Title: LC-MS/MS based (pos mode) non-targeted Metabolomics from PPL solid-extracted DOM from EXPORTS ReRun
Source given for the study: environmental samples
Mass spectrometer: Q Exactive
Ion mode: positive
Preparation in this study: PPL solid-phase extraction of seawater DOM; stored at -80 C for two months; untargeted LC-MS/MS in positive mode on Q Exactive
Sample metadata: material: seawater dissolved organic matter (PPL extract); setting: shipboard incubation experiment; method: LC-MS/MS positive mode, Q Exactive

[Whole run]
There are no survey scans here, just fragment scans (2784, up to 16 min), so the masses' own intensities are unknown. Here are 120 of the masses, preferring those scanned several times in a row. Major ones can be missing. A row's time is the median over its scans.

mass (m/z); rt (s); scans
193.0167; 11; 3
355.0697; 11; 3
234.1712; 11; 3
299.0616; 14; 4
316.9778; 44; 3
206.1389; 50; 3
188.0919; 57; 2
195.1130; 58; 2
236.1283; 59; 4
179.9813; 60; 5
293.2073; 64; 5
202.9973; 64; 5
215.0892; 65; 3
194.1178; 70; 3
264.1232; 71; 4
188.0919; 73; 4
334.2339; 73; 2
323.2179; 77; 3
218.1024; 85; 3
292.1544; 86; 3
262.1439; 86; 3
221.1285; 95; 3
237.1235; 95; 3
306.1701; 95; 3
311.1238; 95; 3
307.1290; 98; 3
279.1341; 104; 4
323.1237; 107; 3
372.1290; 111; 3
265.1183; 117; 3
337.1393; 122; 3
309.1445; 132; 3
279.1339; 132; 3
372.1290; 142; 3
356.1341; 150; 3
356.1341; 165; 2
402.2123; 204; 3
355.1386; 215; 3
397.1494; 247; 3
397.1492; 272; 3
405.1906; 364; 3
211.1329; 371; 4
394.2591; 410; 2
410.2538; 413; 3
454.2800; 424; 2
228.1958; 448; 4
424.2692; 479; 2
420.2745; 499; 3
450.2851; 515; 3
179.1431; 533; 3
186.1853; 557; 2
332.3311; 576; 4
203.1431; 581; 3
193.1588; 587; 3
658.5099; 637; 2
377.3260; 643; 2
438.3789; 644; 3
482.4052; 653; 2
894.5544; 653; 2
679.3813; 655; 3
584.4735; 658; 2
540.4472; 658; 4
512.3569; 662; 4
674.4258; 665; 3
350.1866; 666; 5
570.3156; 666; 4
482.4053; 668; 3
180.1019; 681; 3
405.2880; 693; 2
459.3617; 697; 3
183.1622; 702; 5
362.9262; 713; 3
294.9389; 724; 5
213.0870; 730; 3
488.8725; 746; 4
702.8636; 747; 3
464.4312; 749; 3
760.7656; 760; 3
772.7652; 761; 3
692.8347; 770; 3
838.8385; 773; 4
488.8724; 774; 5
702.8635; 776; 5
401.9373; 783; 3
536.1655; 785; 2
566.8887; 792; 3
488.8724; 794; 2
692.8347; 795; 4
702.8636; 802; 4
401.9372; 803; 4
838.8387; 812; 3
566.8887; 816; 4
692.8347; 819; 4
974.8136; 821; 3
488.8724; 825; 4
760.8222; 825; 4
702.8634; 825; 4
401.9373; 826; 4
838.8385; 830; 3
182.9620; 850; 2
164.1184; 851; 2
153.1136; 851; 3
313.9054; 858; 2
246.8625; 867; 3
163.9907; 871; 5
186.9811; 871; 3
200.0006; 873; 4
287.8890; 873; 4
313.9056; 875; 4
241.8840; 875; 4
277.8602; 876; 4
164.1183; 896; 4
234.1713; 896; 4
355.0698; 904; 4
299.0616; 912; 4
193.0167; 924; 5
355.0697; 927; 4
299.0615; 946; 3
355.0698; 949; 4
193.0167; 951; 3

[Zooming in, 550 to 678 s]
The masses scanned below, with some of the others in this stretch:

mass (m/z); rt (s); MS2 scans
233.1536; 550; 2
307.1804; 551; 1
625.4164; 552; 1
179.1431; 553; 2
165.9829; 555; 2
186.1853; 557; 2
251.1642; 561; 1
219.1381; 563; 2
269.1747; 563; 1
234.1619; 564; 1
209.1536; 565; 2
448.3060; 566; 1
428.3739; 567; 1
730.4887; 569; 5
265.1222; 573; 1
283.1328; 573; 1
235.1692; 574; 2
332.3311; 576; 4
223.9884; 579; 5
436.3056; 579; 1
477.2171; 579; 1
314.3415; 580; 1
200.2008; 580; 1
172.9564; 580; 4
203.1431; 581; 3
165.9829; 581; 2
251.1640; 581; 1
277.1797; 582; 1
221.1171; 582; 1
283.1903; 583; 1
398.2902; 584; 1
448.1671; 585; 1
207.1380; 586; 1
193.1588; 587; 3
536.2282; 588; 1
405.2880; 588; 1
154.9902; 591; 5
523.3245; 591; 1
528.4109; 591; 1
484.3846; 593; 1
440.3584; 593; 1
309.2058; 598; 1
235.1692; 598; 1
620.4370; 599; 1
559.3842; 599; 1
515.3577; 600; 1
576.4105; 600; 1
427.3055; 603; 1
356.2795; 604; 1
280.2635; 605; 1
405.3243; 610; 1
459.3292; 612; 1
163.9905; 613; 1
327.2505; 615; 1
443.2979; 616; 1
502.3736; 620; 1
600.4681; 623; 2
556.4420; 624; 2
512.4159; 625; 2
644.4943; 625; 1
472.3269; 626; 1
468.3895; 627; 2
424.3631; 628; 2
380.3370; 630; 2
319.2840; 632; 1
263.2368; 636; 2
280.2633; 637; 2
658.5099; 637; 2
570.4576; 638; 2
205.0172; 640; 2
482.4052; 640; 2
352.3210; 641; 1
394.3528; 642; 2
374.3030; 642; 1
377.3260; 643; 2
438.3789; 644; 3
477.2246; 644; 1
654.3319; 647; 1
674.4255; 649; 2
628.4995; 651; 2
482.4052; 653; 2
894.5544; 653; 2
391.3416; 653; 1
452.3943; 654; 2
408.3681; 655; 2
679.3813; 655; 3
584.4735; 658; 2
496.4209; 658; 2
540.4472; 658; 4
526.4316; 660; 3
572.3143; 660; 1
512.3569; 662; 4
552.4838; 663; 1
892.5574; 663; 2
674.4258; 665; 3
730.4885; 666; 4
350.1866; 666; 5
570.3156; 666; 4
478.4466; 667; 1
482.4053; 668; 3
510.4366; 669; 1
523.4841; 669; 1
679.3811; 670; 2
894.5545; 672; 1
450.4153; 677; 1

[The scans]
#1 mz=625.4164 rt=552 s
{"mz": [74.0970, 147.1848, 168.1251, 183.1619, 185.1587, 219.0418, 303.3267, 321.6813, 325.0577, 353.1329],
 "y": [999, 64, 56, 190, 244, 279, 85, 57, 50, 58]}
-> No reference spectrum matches. No confident formula. Small ions: 168.1251 C7H14N5+, 74.0970 C4H12N+.

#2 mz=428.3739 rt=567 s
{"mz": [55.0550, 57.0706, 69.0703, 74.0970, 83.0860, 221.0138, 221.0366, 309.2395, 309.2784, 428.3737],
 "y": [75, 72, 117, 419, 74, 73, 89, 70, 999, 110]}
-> Ion formula C25H50NO4+; adduct and structure open.

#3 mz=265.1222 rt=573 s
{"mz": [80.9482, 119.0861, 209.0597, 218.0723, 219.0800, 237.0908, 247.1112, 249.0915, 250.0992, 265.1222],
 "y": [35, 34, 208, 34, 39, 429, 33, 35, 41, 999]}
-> Ion C18H17O2+, likely [M+H]+ of C18H16O2; structure open.
Candidates for C18H16O2 [M+H]+, with the chance of each: 1,2-diethylanthracene-9,10-dione, CCc1ccc2c(c1CC)C(=O)c1ccccc1C2=O (0.12); 1,3-diethylanthracene-9,10-dione, CCc1cc(CC)c2c(c1)C(=O)c1ccccc1C2=O (0.04); 2,3-diethylanthracene-9,10-dione, CCc1cc2c(cc1CC)C(=O)c1ccccc1C2=O (0.04); none of these (0.80)
Peaks: 265.1222 = C18H17O2+ precursor; 249.0915 = C17H13O2+ (CH4 lost); 237.0908 = C16H13O2+ (C2H4 lost); 219.0800 = C16H11O+ (C2H6O lost); 209.0597 = C14H9O2+ (C4H8 lost); 119.0861 = C9H11+

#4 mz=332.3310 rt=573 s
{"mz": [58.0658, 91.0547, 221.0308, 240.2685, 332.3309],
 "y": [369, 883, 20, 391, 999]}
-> Likely Benzyl-dimethyl-tetradecylammonium, CCCCCCCCCCCCCC[N+](C)(C)Cc1ccccc1 or a close isomer (C23H42N, [M]+).
Peaks: 332.3309 = C23H42N+ precursor; 240.2685 = C16H34N+ (C7H8 lost); 91.0547 = C7H7+; 58.0658 = C3H8N+

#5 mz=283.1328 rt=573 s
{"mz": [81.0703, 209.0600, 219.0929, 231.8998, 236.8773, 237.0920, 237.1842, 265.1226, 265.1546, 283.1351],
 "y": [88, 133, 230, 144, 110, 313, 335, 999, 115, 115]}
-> Ion C18H19O3+, likely [M+H]+ of C18H18O3; structure open.
Peaks: 283.1351 = C18H19O3+ precursor; 265.1226 = C18H17O2+ (H2O lost); 237.0920 = C16H13O2+ (C2H6O lost); 209.0600 = C14H9O2+ (C4H10O lost); 81.0703 = C6H9+

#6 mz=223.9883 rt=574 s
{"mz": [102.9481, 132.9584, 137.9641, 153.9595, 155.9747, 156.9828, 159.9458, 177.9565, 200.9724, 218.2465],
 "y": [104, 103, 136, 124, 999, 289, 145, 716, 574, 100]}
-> Likely inorganic or metal-containing ion.

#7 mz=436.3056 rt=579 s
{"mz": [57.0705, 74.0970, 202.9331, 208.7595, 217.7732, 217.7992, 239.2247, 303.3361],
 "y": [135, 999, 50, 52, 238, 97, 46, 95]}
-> Ion formula C25H42NO5+; adduct and structure open. This ion alone may not settle the call.
Peaks: 57.0705 = C4H9+

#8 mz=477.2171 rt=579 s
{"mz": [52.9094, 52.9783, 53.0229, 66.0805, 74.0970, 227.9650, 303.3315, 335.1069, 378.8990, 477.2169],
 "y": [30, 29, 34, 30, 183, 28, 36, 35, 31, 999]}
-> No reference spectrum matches. Candidate ion formulas, none certain: C31H29N2O3+ 0.13. Small ions: 74.0970 C4H12N+.

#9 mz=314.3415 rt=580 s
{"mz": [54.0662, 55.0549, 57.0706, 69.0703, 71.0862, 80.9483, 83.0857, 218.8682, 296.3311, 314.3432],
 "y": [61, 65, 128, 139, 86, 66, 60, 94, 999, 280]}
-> A weak lead: SPB 20:0;O, C20H43NO, [M+H]+.
Peaks: 314.3432 = C20H44NO+ precursor; 296.3311 = C20H42N+ (H2O lost); 83.0857 = C6H11+; 71.0862 = C5H11+; 69.0703 = C5H9+; 57.0706 = C4H9+; 55.0549 = C4H7+

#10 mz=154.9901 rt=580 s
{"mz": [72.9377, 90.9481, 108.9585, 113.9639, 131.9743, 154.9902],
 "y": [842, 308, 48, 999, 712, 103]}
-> Likely inorganic or metal-containing ion.

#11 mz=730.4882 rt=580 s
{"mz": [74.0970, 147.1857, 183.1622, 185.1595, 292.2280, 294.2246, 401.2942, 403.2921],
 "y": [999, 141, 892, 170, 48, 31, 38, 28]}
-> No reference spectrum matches. Candidate ion formulas, none certain: C42H68NO9+ 0.34. Small ions: 74.0970 C4H12N+.

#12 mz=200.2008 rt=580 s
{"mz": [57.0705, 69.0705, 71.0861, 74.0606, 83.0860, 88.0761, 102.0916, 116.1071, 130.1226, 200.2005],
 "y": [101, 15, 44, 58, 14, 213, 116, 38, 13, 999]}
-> Likely Dodecanamide, CCCCCCCCCCCC(N)=O or a close isomer (C12H25NO, [M+H]+). Class: Fatty Acyls.
Peaks: 200.2005 = C12H26NO+ precursor; 130.1226 = C7H16NO+ (C5H10 lost); 116.1071 = C6H14NO+ (C6H12 lost); 102.0916 = C5H12NO+ (C7H14 lost); 88.0761 = C4H10NO+; 83.0860 = C6H11+; 74.0606 = C3H8NO+; 71.0861 = C5H11+; 69.0705 = C5H9+; 57.0705 = C4H9+

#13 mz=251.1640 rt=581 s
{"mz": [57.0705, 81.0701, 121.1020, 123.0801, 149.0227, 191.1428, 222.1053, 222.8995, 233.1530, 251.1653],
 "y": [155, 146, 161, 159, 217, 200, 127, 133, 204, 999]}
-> Ion formula C15H23O3+; adduct and structure open.
Peaks: 251.1653 = C15H23O3+ precursor; 191.1428 = C13H19O+ (C2H4O2 lost); 123.0801 = C8H11O+; 121.1020 = C9H13+; 81.0701 = C6H9+; 57.0705 = C4H9+

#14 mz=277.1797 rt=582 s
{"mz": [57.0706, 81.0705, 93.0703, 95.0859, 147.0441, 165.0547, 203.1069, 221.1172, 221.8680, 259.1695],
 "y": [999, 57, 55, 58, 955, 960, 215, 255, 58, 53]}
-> Likely 3,5-Di-tert-butyl-4-hydroxycinnamic acid, (E)-, CC(C)(C)c1cc(C=CC(=O)O)cc(C(C)(C)C)c1O (C17H24O3, [M+H]+).
Candidates for C17H24O3 [M+H]+, with the chance of each: 3,5-Di-tert-butyl-4-hydroxycinnamic acid, (E)-, CC(C)(C)c1cc(C=CC(=O)O)cc(C(C)(C)C)c1O (0.70); 6,8-ditert-butyl-2-hydroxy-2,3-dihydrochromen-4-one, CC(C)(C)c1cc2c(c(C(C)(C)C)c1)OC(O)CC2=O (0.04); none of these (0.26)
Peaks: 259.1695 = C17H23O2+ (H2O lost); 221.1172 = C13H17O3+ (*c1cc(C=CC(=O)O)cc(C(C)(C)C)c1O); 203.1069 = C13H15O2+ (C4H10O lost); 165.0547 = C9H9O3+; 147.0441 = C9H7O2+ coumaroyl acylium; 95.0859 = C7H11+; 93.0703 = C7H9+; 81.0705 = C6H9+; 57.0706 = C4H9+ (*C(C)(C)C)

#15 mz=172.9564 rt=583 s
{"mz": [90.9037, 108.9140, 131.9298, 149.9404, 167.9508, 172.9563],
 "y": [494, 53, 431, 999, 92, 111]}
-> Likely inorganic or metal-containing ion.

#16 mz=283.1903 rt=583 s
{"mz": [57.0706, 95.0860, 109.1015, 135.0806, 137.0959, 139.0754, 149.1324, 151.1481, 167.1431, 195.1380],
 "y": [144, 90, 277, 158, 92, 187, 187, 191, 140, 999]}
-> Ion C16H27O4+, likely [M+H]+ of C16H26O4; structure open.
Peaks: 195.1380 = C12H19O2+ (C4H8O2 lost); 167.1431 = C11H19O+; 151.1481 = C11H19+; 149.1324 = C11H17+; 139.0754 = C8H11O2+; 137.0959 = C9H13O+; 135.0806 = C9H11O+; 109.1015 = C8H13+; 95.0860 = C7H11+; 57.0706 = C4H9+

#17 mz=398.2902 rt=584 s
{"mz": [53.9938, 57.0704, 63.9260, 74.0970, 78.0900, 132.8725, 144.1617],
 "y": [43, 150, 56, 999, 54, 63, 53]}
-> Ion formula C22H40NO5+; adduct and structure open.
Peaks: 74.0970 = C4H12N+; 57.0704 = C4H9+

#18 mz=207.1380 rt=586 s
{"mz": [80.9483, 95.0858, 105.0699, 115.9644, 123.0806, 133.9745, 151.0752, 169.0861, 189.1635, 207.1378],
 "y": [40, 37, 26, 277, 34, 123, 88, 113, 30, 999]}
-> Ion formula C13H19O2+; adduct and structure open.

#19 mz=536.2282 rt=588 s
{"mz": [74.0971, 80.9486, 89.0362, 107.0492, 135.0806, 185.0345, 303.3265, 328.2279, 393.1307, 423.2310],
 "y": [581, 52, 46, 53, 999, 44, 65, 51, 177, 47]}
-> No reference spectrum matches. No confident formula. Small ions: 135.0806 C9H11O+, 107.0492 C7H7O+, 74.0971 C4H12N+.

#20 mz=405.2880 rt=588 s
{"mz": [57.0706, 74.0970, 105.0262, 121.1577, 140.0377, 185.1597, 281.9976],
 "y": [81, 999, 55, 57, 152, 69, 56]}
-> Tentative composition C22H42KN2O2+. This ion alone may not settle the call.
Peaks: 74.0970 = C4H12N+; 57.0706 = C4H9+

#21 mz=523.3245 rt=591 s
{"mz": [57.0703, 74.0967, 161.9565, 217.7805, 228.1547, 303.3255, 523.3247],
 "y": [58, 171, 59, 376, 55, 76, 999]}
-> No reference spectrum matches. No confident formula. Small ions: 74.0967 C4H12N+, 57.0703 C4H9+.

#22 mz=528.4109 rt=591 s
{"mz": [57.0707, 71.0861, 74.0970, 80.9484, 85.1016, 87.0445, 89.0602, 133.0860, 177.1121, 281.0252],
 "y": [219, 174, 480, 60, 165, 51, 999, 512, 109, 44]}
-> Ion formula C26H58NO9+; adduct and structure open.
Peaks: 177.1121 = C8H17O4+; 133.0860 = C6H13O3+; 89.0602 = C4H9O2+; 87.0445 = C4H7O2+; 85.1016 = C6H13+; 71.0861 = C5H11+; 57.0707 = C4H9+

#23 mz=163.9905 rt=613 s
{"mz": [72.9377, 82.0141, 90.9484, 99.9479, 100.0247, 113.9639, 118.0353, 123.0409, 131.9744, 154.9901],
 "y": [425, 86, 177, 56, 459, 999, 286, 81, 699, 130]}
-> Reads as iron adduct ion (FeC5H6N3+).

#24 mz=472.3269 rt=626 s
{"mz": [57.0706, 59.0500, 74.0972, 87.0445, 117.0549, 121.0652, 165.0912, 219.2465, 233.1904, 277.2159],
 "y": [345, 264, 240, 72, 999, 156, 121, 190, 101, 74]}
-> Ion formula C25H46NO7+; adduct and structure open. Class: Benzene and substituted derivatives. A better scan would help confirm this.
Peaks: 277.2159 = C18H29O2+; 233.1904 = C16H25O+; 165.0912 = C10H13O2+; 121.0652 = C8H9O+; 117.0549 = C5H9O3+; 87.0445 = C4H7O2+; 59.0500 = C3H7O+; 57.0706 = C4H9+

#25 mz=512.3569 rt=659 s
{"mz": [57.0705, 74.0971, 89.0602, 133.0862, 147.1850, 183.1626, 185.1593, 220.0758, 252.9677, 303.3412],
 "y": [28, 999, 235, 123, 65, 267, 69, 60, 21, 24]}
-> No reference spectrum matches. Candidate ion formulas, none certain: C28H50NO7+ 0.17. Small ions: 133.0862 C6H13O3+, 89.0602 C4H9O2+, 74.0971 C4H12N+.

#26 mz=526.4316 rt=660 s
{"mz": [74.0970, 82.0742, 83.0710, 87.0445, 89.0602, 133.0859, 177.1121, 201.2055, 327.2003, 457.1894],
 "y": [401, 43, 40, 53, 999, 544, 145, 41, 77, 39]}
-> Tentative composition C27H60NO8+.
Peaks: 87.0445 = C4H7O2+

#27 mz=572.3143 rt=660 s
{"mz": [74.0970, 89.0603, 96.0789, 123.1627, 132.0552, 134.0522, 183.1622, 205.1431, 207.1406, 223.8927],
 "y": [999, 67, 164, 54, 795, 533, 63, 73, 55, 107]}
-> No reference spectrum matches. No confident formula. Small ions: 89.0603 C4H9O2+, 74.0970 C4H12N+.

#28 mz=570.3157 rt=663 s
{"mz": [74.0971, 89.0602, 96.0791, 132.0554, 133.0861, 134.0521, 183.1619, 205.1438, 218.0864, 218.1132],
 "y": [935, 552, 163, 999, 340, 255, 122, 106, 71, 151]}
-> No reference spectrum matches. No confident formula. Small ions: 133.0861 C6H13O3+, 89.0602 C4H9O2+.

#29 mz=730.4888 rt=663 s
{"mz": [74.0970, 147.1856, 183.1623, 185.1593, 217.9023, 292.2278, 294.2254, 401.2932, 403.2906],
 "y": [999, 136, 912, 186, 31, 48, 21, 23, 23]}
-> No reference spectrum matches. Candidate ion formulas, none certain: C42H68NO9+ 0.52. If right, neutral C42H67NO9, [M+H]+. Under C42H68NO9+: peaks explained: 292.2278 C18H30NO2+, 74.0970 C4H12N+.

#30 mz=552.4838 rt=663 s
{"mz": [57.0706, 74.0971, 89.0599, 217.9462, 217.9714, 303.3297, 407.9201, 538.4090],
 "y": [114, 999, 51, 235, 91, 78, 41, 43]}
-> Tentative composition C30H66NO7+. The call may need more than this one scan.
Peaks: 57.0706 = C4H9+

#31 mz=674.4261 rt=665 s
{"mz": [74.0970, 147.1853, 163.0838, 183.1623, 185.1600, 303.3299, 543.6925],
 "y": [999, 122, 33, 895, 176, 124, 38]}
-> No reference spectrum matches. Candidate ion formulas, none certain: C38H60NO9+ 0.35. Small ions: 74.0970 C4H12N+.

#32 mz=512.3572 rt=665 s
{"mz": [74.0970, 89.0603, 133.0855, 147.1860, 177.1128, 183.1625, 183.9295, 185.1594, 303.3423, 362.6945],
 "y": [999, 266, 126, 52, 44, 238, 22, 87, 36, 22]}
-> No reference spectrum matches. Candidate ion formulas, none certain: C28H50NO7+ 0.19. Small ions: 89.0603 C4H9O2+, 74.0970 C4H12N+.

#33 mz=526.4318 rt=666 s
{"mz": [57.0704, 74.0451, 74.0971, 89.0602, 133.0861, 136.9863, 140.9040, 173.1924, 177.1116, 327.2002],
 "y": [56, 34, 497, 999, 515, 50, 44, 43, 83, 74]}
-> Tentative composition C27H60NO8+. Class: Organooxygen compounds.
Peaks: 57.0704 = C4H9+

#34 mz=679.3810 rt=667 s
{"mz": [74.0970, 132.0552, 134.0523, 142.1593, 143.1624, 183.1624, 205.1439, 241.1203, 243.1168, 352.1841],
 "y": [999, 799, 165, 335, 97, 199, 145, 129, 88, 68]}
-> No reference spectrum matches. No confident formula. Small ions: 142.1593 C9H20N+, 74.0970 C4H12N+.

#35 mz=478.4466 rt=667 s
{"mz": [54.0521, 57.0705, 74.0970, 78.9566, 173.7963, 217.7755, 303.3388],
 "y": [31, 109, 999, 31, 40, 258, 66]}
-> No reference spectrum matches. No confident formula. Small ions: 74.0970 C4H12N+, 57.0705 C4H9+.

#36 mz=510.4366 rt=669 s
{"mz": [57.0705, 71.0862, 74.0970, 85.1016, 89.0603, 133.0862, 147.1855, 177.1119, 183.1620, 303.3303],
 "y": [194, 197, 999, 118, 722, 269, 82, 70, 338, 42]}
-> Tentative composition C27H60NO7+.
Peaks: 85.1016 = C6H13+; 71.0862 = C5H11+; 57.0705 = C4H9+

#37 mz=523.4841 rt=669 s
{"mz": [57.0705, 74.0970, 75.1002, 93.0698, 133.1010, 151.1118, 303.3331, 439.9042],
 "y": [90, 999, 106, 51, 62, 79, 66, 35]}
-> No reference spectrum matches. Candidate ion formulas, none certain: C32H63N2O3+ 0.73. If right, neutral C32H62N2O3, [M+H]+. Under C32H63N2O3+: fragments: 151.1118 C10H15O+, 133.1010 C10H13+, 93.0698 C7H9+, 74.0970 C4H12N+, 57.0705 C4H9+.

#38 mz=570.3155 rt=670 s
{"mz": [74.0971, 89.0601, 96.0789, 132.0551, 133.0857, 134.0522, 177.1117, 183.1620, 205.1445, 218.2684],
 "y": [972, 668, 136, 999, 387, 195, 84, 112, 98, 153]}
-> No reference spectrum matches. No confident formula. Small ions: 89.0601 C4H9O2+, 74.0971 C4H12N+.

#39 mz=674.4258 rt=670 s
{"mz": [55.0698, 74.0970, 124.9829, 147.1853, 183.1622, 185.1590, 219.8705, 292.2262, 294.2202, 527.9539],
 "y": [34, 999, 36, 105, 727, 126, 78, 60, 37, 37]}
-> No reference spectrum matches. Candidate ion formulas, none certain: C38H60NO9+ 0.25; C36H61NNaO9+ 0.09. Small ions: 74.0970 C4H12N+.

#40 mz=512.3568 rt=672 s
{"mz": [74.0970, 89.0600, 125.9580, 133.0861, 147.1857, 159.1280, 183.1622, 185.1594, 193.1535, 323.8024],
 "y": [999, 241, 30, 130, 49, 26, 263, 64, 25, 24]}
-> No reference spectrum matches. Candidate ion formulas, none certain: C28H50NO7+ 0.23. Small ions: 133.0861 C6H13O3+, 89.0600 C4H9O2+, 74.0970 C4H12N+.

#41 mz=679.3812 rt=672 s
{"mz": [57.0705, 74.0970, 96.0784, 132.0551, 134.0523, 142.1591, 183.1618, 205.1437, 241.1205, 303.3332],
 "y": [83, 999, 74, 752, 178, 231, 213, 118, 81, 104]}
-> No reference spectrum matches. No confident formula. Small ions: 142.1591 C9H20N+, 74.0970 C4H12N+, 57.0705 C4H9+.

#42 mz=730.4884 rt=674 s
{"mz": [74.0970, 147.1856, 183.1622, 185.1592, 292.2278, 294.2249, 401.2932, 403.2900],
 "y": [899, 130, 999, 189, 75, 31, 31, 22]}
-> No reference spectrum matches. Candidate ion formulas, none certain: C42H68NO9+ 0.53. If right, neutral C42H67NO9, [M+H]+. Under C42H68NO9+: peaks explained: 292.2278 C18H30NO2+, 74.0970 C4H12N+.

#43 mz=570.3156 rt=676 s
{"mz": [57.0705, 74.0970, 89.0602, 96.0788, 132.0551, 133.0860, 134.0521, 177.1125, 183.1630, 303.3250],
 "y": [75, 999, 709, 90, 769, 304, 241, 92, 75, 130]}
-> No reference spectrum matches. Candidate ion formulas, none certain: C27H50NNaO8P+ 0.21. Small ions: 133.0860 C6H13O3+, 89.0602 C4H9O2+, 74.0970 C4H12N+, 57.0705 C4H9+.

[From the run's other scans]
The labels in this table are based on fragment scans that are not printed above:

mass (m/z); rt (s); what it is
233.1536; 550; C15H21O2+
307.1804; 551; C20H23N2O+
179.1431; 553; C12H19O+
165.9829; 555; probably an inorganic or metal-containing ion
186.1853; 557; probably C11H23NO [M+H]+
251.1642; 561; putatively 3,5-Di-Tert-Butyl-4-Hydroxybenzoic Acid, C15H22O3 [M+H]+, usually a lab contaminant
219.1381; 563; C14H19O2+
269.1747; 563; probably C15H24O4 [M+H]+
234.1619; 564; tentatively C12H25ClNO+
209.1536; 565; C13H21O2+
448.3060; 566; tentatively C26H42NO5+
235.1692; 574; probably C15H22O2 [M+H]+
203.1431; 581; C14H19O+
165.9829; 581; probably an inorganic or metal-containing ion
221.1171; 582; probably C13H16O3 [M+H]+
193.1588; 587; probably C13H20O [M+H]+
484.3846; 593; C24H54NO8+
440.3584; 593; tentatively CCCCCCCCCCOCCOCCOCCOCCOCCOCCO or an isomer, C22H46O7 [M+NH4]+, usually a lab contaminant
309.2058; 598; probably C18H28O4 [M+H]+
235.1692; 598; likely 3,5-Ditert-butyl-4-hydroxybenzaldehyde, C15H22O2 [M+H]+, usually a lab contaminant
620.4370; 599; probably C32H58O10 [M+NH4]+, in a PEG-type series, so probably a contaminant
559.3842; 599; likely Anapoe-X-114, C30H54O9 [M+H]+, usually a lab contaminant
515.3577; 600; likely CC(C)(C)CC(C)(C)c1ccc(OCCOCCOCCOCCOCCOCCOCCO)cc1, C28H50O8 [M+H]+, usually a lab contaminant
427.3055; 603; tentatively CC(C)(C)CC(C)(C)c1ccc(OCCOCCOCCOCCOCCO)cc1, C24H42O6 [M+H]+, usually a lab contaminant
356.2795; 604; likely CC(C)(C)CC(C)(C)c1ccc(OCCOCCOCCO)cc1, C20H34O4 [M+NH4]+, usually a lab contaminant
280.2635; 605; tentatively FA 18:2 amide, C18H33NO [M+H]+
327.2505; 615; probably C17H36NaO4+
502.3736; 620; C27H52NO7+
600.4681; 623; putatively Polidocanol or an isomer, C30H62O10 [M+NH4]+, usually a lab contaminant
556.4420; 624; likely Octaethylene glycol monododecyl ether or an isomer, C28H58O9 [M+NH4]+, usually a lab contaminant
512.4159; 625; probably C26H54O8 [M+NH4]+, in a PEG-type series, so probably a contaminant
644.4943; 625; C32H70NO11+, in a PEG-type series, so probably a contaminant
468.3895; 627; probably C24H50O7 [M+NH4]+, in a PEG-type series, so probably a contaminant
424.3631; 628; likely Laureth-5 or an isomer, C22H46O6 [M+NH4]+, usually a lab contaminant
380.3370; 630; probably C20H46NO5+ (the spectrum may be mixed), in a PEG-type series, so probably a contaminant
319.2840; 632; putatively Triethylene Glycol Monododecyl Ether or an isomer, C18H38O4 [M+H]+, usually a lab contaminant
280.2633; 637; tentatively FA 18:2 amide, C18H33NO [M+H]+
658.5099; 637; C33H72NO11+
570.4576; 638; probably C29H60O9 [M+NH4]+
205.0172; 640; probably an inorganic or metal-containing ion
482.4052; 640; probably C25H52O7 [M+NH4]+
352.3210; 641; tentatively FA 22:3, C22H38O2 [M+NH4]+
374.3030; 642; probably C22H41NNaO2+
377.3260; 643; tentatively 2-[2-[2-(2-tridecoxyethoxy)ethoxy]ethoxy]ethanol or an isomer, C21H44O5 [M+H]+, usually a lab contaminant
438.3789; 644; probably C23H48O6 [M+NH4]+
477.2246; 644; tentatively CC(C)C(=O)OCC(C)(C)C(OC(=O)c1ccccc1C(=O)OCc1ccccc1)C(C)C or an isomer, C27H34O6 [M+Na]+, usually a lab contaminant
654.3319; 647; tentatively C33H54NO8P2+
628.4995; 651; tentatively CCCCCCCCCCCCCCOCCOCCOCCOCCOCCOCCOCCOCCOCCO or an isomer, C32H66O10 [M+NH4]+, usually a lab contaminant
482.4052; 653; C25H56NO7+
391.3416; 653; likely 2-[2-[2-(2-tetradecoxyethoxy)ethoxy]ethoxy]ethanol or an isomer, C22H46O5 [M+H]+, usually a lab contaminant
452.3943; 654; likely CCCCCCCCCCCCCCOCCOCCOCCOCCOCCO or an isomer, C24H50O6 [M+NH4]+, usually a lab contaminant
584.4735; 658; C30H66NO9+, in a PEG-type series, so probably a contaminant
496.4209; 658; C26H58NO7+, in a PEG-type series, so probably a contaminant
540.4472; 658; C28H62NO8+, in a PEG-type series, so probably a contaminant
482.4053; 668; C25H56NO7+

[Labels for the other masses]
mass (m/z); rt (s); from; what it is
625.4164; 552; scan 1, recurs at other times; unlabelled (perhaps background, or a peak's tail)
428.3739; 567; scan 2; probably C25H50NO4+
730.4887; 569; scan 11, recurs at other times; unlabelled (perhaps background, or a peak's tail)
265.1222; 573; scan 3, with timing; probably [M+H-H2O]+ of the molecule that gives 283.1328 (C18H18O3)
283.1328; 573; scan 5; probably C18H18O3 [M+H]+
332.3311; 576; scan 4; likely Benzyl-dimethyl-tetradecylammonium or an isomer, C23H42N [M]+, usually a lab contaminant
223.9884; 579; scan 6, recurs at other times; probably an inorganic or metal-containing ion (perhaps background, or a peak's tail)
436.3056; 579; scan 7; probably C25H42NO5+
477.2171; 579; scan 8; unlabelled
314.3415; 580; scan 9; tentatively SPB 20:0;O, C20H43NO [M+H]+
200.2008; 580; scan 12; likely Dodecanamide or an isomer, C12H25NO [M+H]+, usually a lab contaminant
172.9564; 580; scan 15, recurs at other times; probably an inorganic or metal-containing ion (perhaps background, or a peak's tail)
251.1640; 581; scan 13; C15H23O3+
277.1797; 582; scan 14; likely 3,5-Di-tert-butyl-4-hydroxycinnamic acid, (E)-, C17H24O3 [M+H]+, usually a lab contaminant
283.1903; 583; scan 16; probably C16H26O4 [M+H]+
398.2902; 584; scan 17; C22H40NO5+
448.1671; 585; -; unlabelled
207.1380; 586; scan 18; probably C13H19O2+
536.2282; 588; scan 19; unlabelled
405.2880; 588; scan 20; tentatively C22H42KN2O2+
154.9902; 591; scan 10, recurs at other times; probably an inorganic or metal-containing ion (perhaps background, or a peak's tail)
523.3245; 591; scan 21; unlabelled
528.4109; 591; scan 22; C26H58NO9+
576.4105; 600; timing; probably [M+NH4]+ of the molecule that gives 559.3842 (likely Anapoe-X-114), usually a lab contaminant
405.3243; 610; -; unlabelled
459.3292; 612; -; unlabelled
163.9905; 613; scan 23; probably an iron adduct ion
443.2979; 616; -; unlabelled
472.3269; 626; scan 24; probably C25H46NO7+
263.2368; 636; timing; probably [M+H-NH3]+ of the molecule that gives 280.2633 (tentatively FA 18:2 amide)
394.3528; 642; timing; probably [M+NH4]+ of the molecule that gives 377.3260 (C21H44O5), usually a lab contaminant
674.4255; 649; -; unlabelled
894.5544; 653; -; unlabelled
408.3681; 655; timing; probably [M+NH4]+ of the molecule that gives 391.3416 (C22H46O5), usually a lab contaminant
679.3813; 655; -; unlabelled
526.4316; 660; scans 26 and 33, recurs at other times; tentatively C27H60NO8+ (perhaps background, or a peak's tail)
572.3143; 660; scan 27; unlabelled
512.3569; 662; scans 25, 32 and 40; unlabelled
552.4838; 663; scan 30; tentatively C30H66NO7+
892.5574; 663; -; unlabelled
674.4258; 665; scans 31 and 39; unlabelled
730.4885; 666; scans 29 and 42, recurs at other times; unlabelled (perhaps background, or a peak's tail)
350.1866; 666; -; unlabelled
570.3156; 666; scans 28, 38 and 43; unlabelled
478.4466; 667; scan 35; unlabelled
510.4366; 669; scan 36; tentatively C27H60NO7+
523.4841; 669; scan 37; unlabelled
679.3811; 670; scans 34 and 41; unlabelled
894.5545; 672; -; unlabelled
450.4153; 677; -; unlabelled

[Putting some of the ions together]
- At 573 s, 2 masses probably come from one molecule, C18H18O3: 283.1328 [M+H]+ and 265.1222 [M+H-H2O]+.
- At 599 s, 2 masses probably come from one molecule, likely Anapoe-X-114 (C30H54O9), usually a lab contaminant: 559.3842 [M+H]+ and 576.4105 [M+NH4]+.
- At 637 s, 2 masses probably come from one molecule, tentatively FA 18:2 amide (C18H33NO): 280.2633 [M+H]+ and 263.2368 [M+H-NH3]+.
- At 643 s, 2 masses probably come from one molecule, tentatively 2-[2-[2-(2-tridecoxyethoxy)ethoxy]ethoxy]ethanol or an isomer (C21H44O5), usually a lab contaminant: 377.3260 [M+H]+ and 394.3528 [M+NH4]+.
- At 653 s, 2 masses probably come from one molecule, likely 2-[2-[2-(2-tetradecoxyethoxy)ethoxy]ethoxy]ethanol or an isomer (C22H46O5), usually a lab contaminant: 391.3416 [M+H]+ and 408.3681 [M+NH4]+.